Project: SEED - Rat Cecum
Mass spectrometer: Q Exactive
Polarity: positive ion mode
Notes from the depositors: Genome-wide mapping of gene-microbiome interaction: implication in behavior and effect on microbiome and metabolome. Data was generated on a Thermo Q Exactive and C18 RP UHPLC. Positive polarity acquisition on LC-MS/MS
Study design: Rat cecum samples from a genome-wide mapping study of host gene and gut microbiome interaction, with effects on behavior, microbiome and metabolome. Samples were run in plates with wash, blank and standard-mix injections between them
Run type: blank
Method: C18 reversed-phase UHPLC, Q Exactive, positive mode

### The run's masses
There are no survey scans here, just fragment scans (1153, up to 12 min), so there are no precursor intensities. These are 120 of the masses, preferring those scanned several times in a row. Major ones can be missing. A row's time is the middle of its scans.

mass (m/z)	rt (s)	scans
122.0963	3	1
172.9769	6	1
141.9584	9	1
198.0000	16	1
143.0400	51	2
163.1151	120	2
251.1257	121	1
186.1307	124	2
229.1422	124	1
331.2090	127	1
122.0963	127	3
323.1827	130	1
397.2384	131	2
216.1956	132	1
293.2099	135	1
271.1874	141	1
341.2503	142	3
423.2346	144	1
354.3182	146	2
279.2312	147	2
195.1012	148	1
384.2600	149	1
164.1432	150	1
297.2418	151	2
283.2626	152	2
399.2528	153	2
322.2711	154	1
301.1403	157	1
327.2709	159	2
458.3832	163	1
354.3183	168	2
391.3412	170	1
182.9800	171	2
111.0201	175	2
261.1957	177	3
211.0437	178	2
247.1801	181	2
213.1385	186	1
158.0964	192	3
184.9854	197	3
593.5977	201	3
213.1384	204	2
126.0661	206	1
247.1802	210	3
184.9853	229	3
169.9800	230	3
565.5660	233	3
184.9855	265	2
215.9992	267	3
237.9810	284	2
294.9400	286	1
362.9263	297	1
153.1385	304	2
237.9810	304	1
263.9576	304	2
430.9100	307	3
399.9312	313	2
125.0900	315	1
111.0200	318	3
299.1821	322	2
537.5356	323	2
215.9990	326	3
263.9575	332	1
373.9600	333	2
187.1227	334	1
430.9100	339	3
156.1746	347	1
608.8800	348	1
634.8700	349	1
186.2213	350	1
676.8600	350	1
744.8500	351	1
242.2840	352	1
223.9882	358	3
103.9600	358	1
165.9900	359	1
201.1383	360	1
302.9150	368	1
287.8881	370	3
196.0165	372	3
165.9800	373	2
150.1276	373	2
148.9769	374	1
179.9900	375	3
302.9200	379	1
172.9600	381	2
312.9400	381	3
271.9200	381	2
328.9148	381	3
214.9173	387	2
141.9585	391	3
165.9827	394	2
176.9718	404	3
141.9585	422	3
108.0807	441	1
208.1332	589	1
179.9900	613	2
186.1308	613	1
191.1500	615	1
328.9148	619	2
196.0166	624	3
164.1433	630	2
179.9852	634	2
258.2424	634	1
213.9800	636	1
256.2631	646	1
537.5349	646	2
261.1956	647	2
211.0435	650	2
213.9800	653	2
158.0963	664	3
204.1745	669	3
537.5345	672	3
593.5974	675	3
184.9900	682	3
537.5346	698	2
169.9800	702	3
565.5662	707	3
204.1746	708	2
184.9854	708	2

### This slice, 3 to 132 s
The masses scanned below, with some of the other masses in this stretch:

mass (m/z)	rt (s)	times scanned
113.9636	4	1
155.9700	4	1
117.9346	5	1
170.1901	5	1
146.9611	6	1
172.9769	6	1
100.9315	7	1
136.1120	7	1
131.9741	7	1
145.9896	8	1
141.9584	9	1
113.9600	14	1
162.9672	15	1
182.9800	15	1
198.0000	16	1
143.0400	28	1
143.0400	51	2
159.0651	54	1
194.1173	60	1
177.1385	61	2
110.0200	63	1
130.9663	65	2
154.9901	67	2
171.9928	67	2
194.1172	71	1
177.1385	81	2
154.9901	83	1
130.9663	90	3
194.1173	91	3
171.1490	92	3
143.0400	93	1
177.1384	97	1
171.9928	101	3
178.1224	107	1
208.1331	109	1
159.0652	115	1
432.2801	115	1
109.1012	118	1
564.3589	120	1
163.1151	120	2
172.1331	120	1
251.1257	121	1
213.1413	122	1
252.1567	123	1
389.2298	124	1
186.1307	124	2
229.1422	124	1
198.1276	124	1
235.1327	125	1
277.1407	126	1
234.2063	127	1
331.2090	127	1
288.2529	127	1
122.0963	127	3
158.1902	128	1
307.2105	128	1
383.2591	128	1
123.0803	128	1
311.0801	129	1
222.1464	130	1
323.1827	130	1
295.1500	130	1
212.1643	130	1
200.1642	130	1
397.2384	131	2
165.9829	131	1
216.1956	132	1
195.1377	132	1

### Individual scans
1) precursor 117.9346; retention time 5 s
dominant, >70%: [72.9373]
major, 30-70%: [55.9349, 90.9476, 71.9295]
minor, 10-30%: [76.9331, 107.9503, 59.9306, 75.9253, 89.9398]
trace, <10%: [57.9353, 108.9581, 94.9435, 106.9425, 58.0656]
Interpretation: Likely inorganic or metal-containing ion.

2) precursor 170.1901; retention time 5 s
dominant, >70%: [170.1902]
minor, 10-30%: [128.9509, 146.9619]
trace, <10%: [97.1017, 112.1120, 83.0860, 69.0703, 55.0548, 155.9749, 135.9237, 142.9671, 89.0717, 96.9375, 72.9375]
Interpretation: Ion C11H24N+, likely [M+H]+ of C11H23N; structure open.

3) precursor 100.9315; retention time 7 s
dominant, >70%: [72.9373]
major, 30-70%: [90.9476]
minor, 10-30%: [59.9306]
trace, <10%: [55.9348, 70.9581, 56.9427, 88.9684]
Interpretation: Likely inorganic or metal-containing ion.

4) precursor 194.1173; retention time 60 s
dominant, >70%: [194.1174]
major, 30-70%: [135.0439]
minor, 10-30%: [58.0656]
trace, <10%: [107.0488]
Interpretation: Tentatively (4-carboxyphenyl)methyl-trimethylazanium, C[N+](C)(C)Cc1ccc(C(=O)O)cc1 or a related isomer (C11H16NO2, [M]+).
Annotated peaks: m/z 58.0656 C3H8N+; m/z 135.0439 C8H7O2+; m/z 194.1174 C11H16NO2+ precursor
Candidates for C11H16NO2 [M]+, with the chance of each: (4-carboxyphenyl)methyl-trimethylazanium, C[N+](C)(C)Cc1ccc(C(=O)O)cc1, p=0.35; (3-carboxyphenyl)methyl-trimethylazanium, C[N+](C)(C)Cc1cccc(C(=O)O)c1, p=0.06; not listed, p=0.59

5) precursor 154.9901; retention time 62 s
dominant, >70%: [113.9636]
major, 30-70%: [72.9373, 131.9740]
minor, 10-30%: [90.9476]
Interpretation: Likely inorganic or metal-containing ion.

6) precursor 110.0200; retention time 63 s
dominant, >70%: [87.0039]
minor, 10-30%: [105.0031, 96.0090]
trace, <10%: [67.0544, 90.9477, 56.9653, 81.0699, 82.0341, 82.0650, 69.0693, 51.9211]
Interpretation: Likely inorganic or metal-containing ion. A better scan would help confirm this.

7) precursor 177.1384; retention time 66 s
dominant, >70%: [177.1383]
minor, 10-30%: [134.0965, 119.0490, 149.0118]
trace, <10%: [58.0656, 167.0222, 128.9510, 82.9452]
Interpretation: Ion C11H17N2+, likely [M+H]+ of C11H16N2; structure open.

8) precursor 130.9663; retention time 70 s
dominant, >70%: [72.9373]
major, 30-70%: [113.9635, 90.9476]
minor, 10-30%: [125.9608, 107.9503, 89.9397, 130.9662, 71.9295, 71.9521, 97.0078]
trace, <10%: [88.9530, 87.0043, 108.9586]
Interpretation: Likely inorganic or metal-containing ion.

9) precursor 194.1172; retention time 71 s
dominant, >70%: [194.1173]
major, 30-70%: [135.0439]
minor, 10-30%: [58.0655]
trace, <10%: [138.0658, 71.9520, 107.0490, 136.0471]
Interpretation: Tentatively (4-carboxyphenyl)methyl-trimethylazanium, C[N+](C)(C)Cc1ccc(C(=O)O)cc1 or a related isomer (C11H16NO2, [M]+).
Annotated peaks: m/z 58.0655 C3H8N+; m/z 107.0490 C7H7O+; m/z 135.0439 C8H7O2+; m/z 194.1173 C11H16NO2+ precursor
Candidates for C11H16NO2 [M]+, with the chance of each: (4-carboxyphenyl)methyl-trimethylazanium, C[N+](C)(C)Cc1ccc(C(=O)O)cc1, p=0.35; (3-carboxyphenyl)methyl-trimethylazanium, C[N+](C)(C)Cc1cccc(C(=O)O)c1, p=0.06; not listed, p=0.59

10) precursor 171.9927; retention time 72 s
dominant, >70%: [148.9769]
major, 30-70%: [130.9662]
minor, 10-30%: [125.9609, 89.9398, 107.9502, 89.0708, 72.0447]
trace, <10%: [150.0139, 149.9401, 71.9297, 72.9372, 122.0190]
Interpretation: Likely inorganic or metal-containing ion.

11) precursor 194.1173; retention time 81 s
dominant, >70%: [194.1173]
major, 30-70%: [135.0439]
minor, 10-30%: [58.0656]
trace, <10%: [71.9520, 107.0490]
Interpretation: Tentatively (4-carboxyphenyl)methyl-trimethylazanium, C[N+](C)(C)Cc1ccc(C(=O)O)cc1 or a related isomer (C11H16NO2, [M]+).
Annotated peaks: m/z 58.0656 C3H8N+; m/z 135.0439 C8H7O2+; m/z 194.1173 C11H16NO2+ precursor
Candidates for C11H16NO2 [M]+, with the chance of each: (4-carboxyphenyl)methyl-trimethylazanium, C[N+](C)(C)Cc1ccc(C(=O)O)cc1, p=0.35; (3-carboxyphenyl)methyl-trimethylazanium, C[N+](C)(C)Cc1cccc(C(=O)O)c1, p=0.06; not listed, p=0.59

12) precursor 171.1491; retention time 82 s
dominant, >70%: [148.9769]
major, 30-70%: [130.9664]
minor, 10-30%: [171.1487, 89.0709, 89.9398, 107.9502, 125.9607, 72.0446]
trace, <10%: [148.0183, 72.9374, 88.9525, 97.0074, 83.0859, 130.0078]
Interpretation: Ion formula probably C9H19N2O+. Much of the strong signal is not assigned to this ion.

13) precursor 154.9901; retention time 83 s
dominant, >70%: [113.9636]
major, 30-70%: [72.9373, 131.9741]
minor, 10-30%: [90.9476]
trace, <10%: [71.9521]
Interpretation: Likely inorganic or metal-containing ion.

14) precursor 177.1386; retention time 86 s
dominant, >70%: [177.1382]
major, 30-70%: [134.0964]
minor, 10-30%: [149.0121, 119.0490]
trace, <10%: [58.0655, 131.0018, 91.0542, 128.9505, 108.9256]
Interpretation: Ion C11H17N2+, likely [M+H]+ of C11H16N2; structure open.
Annotated peaks: m/z 58.0655 C3H8N+; m/z 91.0542 C7H7+; m/z 134.0964 C9H12N+; m/z 177.1382 C11H17N2+ precursor
Candidates for C11H16N2 [M+H]+, with the chance of each: 1-methyl-3-phenylpiperazine, CN1CCNC(c2ccccc2)C1, p=0.07; 1-(3-Methylphenyl)piperazine, Cc1cccc(N2CCNCC2)c1, p=0.05; not listed, p=0.88

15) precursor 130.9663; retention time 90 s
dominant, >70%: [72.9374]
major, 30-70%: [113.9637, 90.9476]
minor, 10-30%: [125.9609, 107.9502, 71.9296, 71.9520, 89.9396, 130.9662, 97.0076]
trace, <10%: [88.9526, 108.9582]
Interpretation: Likely inorganic or metal-containing ion.

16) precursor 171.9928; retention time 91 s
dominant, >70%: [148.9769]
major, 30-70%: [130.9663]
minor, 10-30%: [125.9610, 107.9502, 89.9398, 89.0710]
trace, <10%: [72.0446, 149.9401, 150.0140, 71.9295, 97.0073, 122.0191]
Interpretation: Likely inorganic or metal-containing ion.

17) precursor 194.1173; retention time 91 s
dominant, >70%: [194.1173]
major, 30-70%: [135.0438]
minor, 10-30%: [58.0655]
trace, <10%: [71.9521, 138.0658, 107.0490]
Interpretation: Tentatively (4-carboxyphenyl)methyl-trimethylazanium, C[N+](C)(C)Cc1ccc(C(=O)O)cc1 or a related isomer (C11H16NO2, [M]+).
Annotated peaks: m/z 58.0655 C3H8N+; m/z 135.0438 C8H7O2+; m/z 194.1173 C11H16NO2+ precursor
Candidates for C11H16NO2 [M]+, with the chance of each: (4-carboxyphenyl)methyl-trimethylazanium, C[N+](C)(C)Cc1ccc(C(=O)O)cc1, p=0.35; (3-carboxyphenyl)methyl-trimethylazanium, C[N+](C)(C)Cc1cccc(C(=O)O)c1, p=0.06; not listed, p=0.59

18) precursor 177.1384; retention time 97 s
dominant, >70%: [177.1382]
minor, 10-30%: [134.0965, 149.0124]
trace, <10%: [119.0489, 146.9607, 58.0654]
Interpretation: Ion C11H17N2+, likely [M+H]+ of C11H16N2; structure open.
Annotated peaks: m/z 58.0654 C3H8N+; m/z 134.0965 C9H12N+; m/z 177.1382 C11H17N2+ precursor
Candidates for C11H16N2 [M+H]+, with the chance of each: 1-methyl-3-phenylpiperazine, CN1CCNC(c2ccccc2)C1, p=0.07; 1-(3-Methylphenyl)piperazine, Cc1cccc(N2CCNCC2)c1, p=0.05; not listed, p=0.88

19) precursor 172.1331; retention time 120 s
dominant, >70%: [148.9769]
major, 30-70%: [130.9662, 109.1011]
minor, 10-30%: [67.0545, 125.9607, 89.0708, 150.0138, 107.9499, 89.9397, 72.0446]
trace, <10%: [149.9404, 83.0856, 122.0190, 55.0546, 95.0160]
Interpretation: Ion C9H18NO2+, likely [M+NH4]+ of C9H14O2; structure open. Much of the strong signal is not assigned to this ion.

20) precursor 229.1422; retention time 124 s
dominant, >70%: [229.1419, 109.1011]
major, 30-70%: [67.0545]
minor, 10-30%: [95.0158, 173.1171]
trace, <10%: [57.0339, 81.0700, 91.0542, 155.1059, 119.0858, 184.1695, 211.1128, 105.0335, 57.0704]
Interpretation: Ion C12H21O4+, likely [M+H]+ of C12H20O4; structure open.
Annotated peaks: m/z 57.0339 C3H5O+; m/z 57.0704 C4H9+; m/z 67.0545 C5H7+; m/z 81.0700 C6H9+; m/z 91.0542 C7H7+; m/z 105.0335 C7H5O+; m/z 109.1011 C8H13+; m/z 119.0858 C9H11+; m/z 155.1059 C9H15O2+; m/z 173.1171 C9H17O3+; m/z 229.1419 C12H21O4+ precursor

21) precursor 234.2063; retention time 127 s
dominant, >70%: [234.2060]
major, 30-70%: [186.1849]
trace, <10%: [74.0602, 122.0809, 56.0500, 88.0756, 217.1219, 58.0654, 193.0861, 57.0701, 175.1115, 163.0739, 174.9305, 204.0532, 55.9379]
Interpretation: Tentatively N,N-bis(2-hydroxyethyl)octan-1-amine oxide, CCCCCCCC[N+]([O-])(CCO)CCO (C12H27NO3, [M+H]+). Likely class: Organonitrogen compounds.
Annotated peaks: m/z 56.0500 C3H6N+; m/z 57.0701 C4H9+; m/z 58.0654 C3H8N+; m/z 74.0602 C3H8NO+; m/z 88.0756 C4H10NO+; m/z 122.0809 C4H12NO3+; m/z 186.1849 C11H24NO+; m/z 234.2060 C12H28NO3+ precursor
Candidates for C12H27NO3 [M+H]+, with the chance of each: N,N-bis(2-hydroxyethyl)octan-1-amine oxide, CCCCCCCC[N+]([O-])(CCO)CCO, p=0.50; CCCCC(CC)C[N+]([O-])(CCO)CCO (in silico), p=0.03; not listed, p=0.47

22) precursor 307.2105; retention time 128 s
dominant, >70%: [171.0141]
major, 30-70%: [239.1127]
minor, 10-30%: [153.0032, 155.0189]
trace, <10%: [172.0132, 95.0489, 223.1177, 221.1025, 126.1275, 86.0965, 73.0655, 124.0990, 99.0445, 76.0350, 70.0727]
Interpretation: Unassigned.

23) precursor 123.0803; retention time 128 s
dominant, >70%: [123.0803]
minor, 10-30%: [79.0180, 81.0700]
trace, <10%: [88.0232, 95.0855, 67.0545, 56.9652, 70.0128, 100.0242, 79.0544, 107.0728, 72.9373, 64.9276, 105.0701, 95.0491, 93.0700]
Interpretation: Ion C8H11O+, likely [M+H]+ of C8H10O; structure open.
Annotated peaks: m/z 67.0545 C5H7+; m/z 79.0180 C5H3O+; m/z 79.0544 C6H7+; m/z 81.0700 C6H9+; m/z 93.0700 C7H9+; m/z 95.0491 C6H7O+; m/z 95.0855 C7H11+; m/z 105.0701 C8H9+; m/z 123.0803 C8H11O+ precursor
Candidates for C8H10O [M+H]+, with the chance of each: 4-Ethylphenol, CCc1ccc(O)cc1, p=0.13; 1-Phenylethanol, CC(O)c1ccccc1, p=0.05; 2-Methylbenzyl alcohol, Cc1ccccc1CO, p=0.04; 2,6-Xylenol, Cc1cccc(C)c1O, p=0.03; not listed, p=0.75

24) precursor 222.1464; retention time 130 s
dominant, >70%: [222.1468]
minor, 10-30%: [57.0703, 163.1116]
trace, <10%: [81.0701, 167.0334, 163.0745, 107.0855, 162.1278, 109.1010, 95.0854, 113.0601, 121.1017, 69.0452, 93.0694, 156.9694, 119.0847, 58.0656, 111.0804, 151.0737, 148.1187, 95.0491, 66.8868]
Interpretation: Ion formula C11H21NNaO2+; adduct and structure open. Another ion of the same compound would help confirm this.
Annotated peaks: m/z 57.0703 C4H9+; m/z 58.0656 C3H8N+; m/z 81.0701 C6H9+; m/z 93.0694 C7H9+; m/z 95.0491 C6H7O+; m/z 95.0854 C7H11+; m/z 107.0855 C8H11+; m/z 109.1010 C8H13+; m/z 111.0804 C7H11O+; m/z 113.0601 C6H9O2+; m/z 119.0847 C9H11+; m/z 121.1017 C9H13+; m/z 151.0737 C7H12NaO2+; m/z 162.1278 C11H16N+; m/z 163.1116 C11H15O+; m/z 222.1468 C11H21NNaO2+ precursor

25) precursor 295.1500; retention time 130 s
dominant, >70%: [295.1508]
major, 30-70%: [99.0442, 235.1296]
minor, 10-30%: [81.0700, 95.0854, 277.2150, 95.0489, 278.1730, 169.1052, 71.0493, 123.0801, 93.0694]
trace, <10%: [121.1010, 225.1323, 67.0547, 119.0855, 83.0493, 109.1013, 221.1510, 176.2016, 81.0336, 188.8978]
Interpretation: Ion formula probably C11H23N2O7+. This spectrum alone may not be enough to confirm it.
Annotated peaks: m/z 67.0547 C5H7+; m/z 71.0493 C4H7O+; m/z 81.0336 C5H5O+; m/z 81.0700 C6H9+; m/z 83.0493 C5H7O+; m/z 93.0694 C7H9+; m/z 95.0489 C6H7O+; m/z 95.0854 C7H11+; m/z 99.0442 C5H7O2+; m/z 109.1013 C8H13+; m/z 119.0855 C9H11+; m/z 121.1010 C9H13+; m/z 123.0801 C8H11O+; m/z 225.1323 C9H21O6+; m/z 235.1296 C9H19N2O5+; m/z 295.1508 C11H23N2O7+ precursor

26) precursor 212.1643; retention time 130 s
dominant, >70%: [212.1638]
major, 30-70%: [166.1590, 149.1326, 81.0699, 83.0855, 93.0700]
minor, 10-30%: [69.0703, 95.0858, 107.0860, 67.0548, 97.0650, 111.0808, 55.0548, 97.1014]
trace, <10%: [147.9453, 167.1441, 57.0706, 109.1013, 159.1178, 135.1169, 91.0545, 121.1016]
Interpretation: Ion formula C12H22NO2+; adduct and structure open.
Annotated peaks: m/z 55.0548 C4H7+; m/z 57.0706 C4H9+; m/z 67.0548 C5H7+; m/z 69.0703 C5H9+; m/z 81.0699 C6H9+; m/z 83.0855 C6H11+; m/z 91.0545 C7H7+; m/z 93.0700 C7H9+; m/z 95.0858 C7H11+; m/z 97.0650 C6H9O+; m/z 97.1014 C7H13+; m/z 107.0860 C8H11+; m/z 109.1013 C8H13+; m/z 111.0808 C7H11O+; m/z 121.1016 C9H13+; m/z 135.1169 C10H15+; m/z 149.1326 C11H17+; m/z 166.1590 C11H20N+; m/z 212.1638 C12H22NO2+ precursor

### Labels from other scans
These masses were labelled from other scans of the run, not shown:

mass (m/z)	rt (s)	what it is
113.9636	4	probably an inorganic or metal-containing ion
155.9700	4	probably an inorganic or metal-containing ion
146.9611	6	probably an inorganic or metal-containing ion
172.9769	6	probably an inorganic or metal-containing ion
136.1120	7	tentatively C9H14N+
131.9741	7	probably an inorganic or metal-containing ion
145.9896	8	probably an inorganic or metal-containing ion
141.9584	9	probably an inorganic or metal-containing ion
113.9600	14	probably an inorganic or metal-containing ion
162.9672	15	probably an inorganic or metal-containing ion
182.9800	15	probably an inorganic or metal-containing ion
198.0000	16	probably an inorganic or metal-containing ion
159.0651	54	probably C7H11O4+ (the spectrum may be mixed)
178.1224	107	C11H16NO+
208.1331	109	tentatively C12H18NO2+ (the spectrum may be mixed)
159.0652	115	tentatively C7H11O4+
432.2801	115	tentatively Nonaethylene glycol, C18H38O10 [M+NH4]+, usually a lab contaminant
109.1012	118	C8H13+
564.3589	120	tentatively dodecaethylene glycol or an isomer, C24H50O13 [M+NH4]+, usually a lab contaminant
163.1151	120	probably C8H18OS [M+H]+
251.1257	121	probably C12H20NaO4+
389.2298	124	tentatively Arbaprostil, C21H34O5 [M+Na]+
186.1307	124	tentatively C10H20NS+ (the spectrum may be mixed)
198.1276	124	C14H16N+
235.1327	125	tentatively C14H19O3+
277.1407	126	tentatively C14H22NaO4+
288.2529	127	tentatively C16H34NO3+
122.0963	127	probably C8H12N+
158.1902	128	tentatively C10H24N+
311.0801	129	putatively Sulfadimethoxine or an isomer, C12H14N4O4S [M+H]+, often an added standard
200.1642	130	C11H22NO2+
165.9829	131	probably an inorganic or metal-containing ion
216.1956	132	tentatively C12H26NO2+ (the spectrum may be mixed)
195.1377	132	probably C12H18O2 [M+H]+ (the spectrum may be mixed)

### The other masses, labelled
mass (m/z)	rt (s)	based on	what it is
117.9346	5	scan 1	probably an inorganic or metal-containing ion
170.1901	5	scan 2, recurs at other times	probably C11H23N [M+H]+ (perhaps background, or a peak's tail)
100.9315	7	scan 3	probably an inorganic or metal-containing ion
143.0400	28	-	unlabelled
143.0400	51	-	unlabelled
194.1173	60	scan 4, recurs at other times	tentatively (4-carboxyphenyl)methyl-trimethylazanium or an isomer, C11H16NO2 [M]+, usually a lab contaminant (perhaps background, or a peak's tail)
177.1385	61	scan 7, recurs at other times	probably C11H16N2 [M+H]+ (perhaps background, or a peak's tail)
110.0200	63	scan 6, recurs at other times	probably an inorganic or metal-containing ion (perhaps background, or a peak's tail)
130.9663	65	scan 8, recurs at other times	probably an inorganic or metal-containing ion (perhaps background, or a peak's tail)
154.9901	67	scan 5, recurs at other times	probably an inorganic or metal-containing ion (perhaps background, or a peak's tail)
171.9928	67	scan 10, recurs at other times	probably an inorganic or metal-containing ion (perhaps background, or a peak's tail)
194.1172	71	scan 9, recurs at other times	tentatively (4-carboxyphenyl)methyl-trimethylazanium or an isomer, C11H16NO2 [M]+, usually a lab contaminant (perhaps background, or a peak's tail)
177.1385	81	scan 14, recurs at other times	probably C11H16N2 [M+H]+ (perhaps background, or a peak's tail)
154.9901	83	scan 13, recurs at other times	probably an inorganic or metal-containing ion (perhaps background, or a peak's tail)
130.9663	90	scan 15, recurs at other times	probably an inorganic or metal-containing ion (perhaps background, or a peak's tail)
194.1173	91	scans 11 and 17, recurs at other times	tentatively (4-carboxyphenyl)methyl-trimethylazanium or an isomer, C11H16NO2 [M]+, usually a lab contaminant (perhaps background, or a peak's tail)
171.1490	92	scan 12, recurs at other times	tentatively C9H19N2O+ (the spectrum may be mixed) (perhaps background, or a peak's tail)
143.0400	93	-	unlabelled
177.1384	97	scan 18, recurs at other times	probably C11H16N2 [M+H]+ (perhaps background, or a peak's tail)
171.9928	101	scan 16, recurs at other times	probably an inorganic or metal-containing ion (perhaps background, or a peak's tail)
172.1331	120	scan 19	probably C9H14O2 [M+NH4]+ (the spectrum may be mixed)
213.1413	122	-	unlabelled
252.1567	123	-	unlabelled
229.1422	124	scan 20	probably C12H20O4 [M+H]+
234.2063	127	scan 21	tentatively N,N-bis(2-hydroxyethyl)octan-1-amine oxide, C12H27NO3 [M+H]+, usually a lab contaminant
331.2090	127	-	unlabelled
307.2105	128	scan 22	unlabelled
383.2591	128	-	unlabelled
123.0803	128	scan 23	probably C8H10O [M+H]+
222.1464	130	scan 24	probably C11H21NNaO2+
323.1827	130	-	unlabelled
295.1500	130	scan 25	tentatively C11H23N2O7+
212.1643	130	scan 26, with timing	probably [M+NH4]+ of the molecule that gives 195.1377 (C12H18O2)
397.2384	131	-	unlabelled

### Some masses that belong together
- At 132 s, 2 masses probably come from one molecule, C12H18O2: 195.1377 [M+H]+ and 212.1643 [M+NH4]+.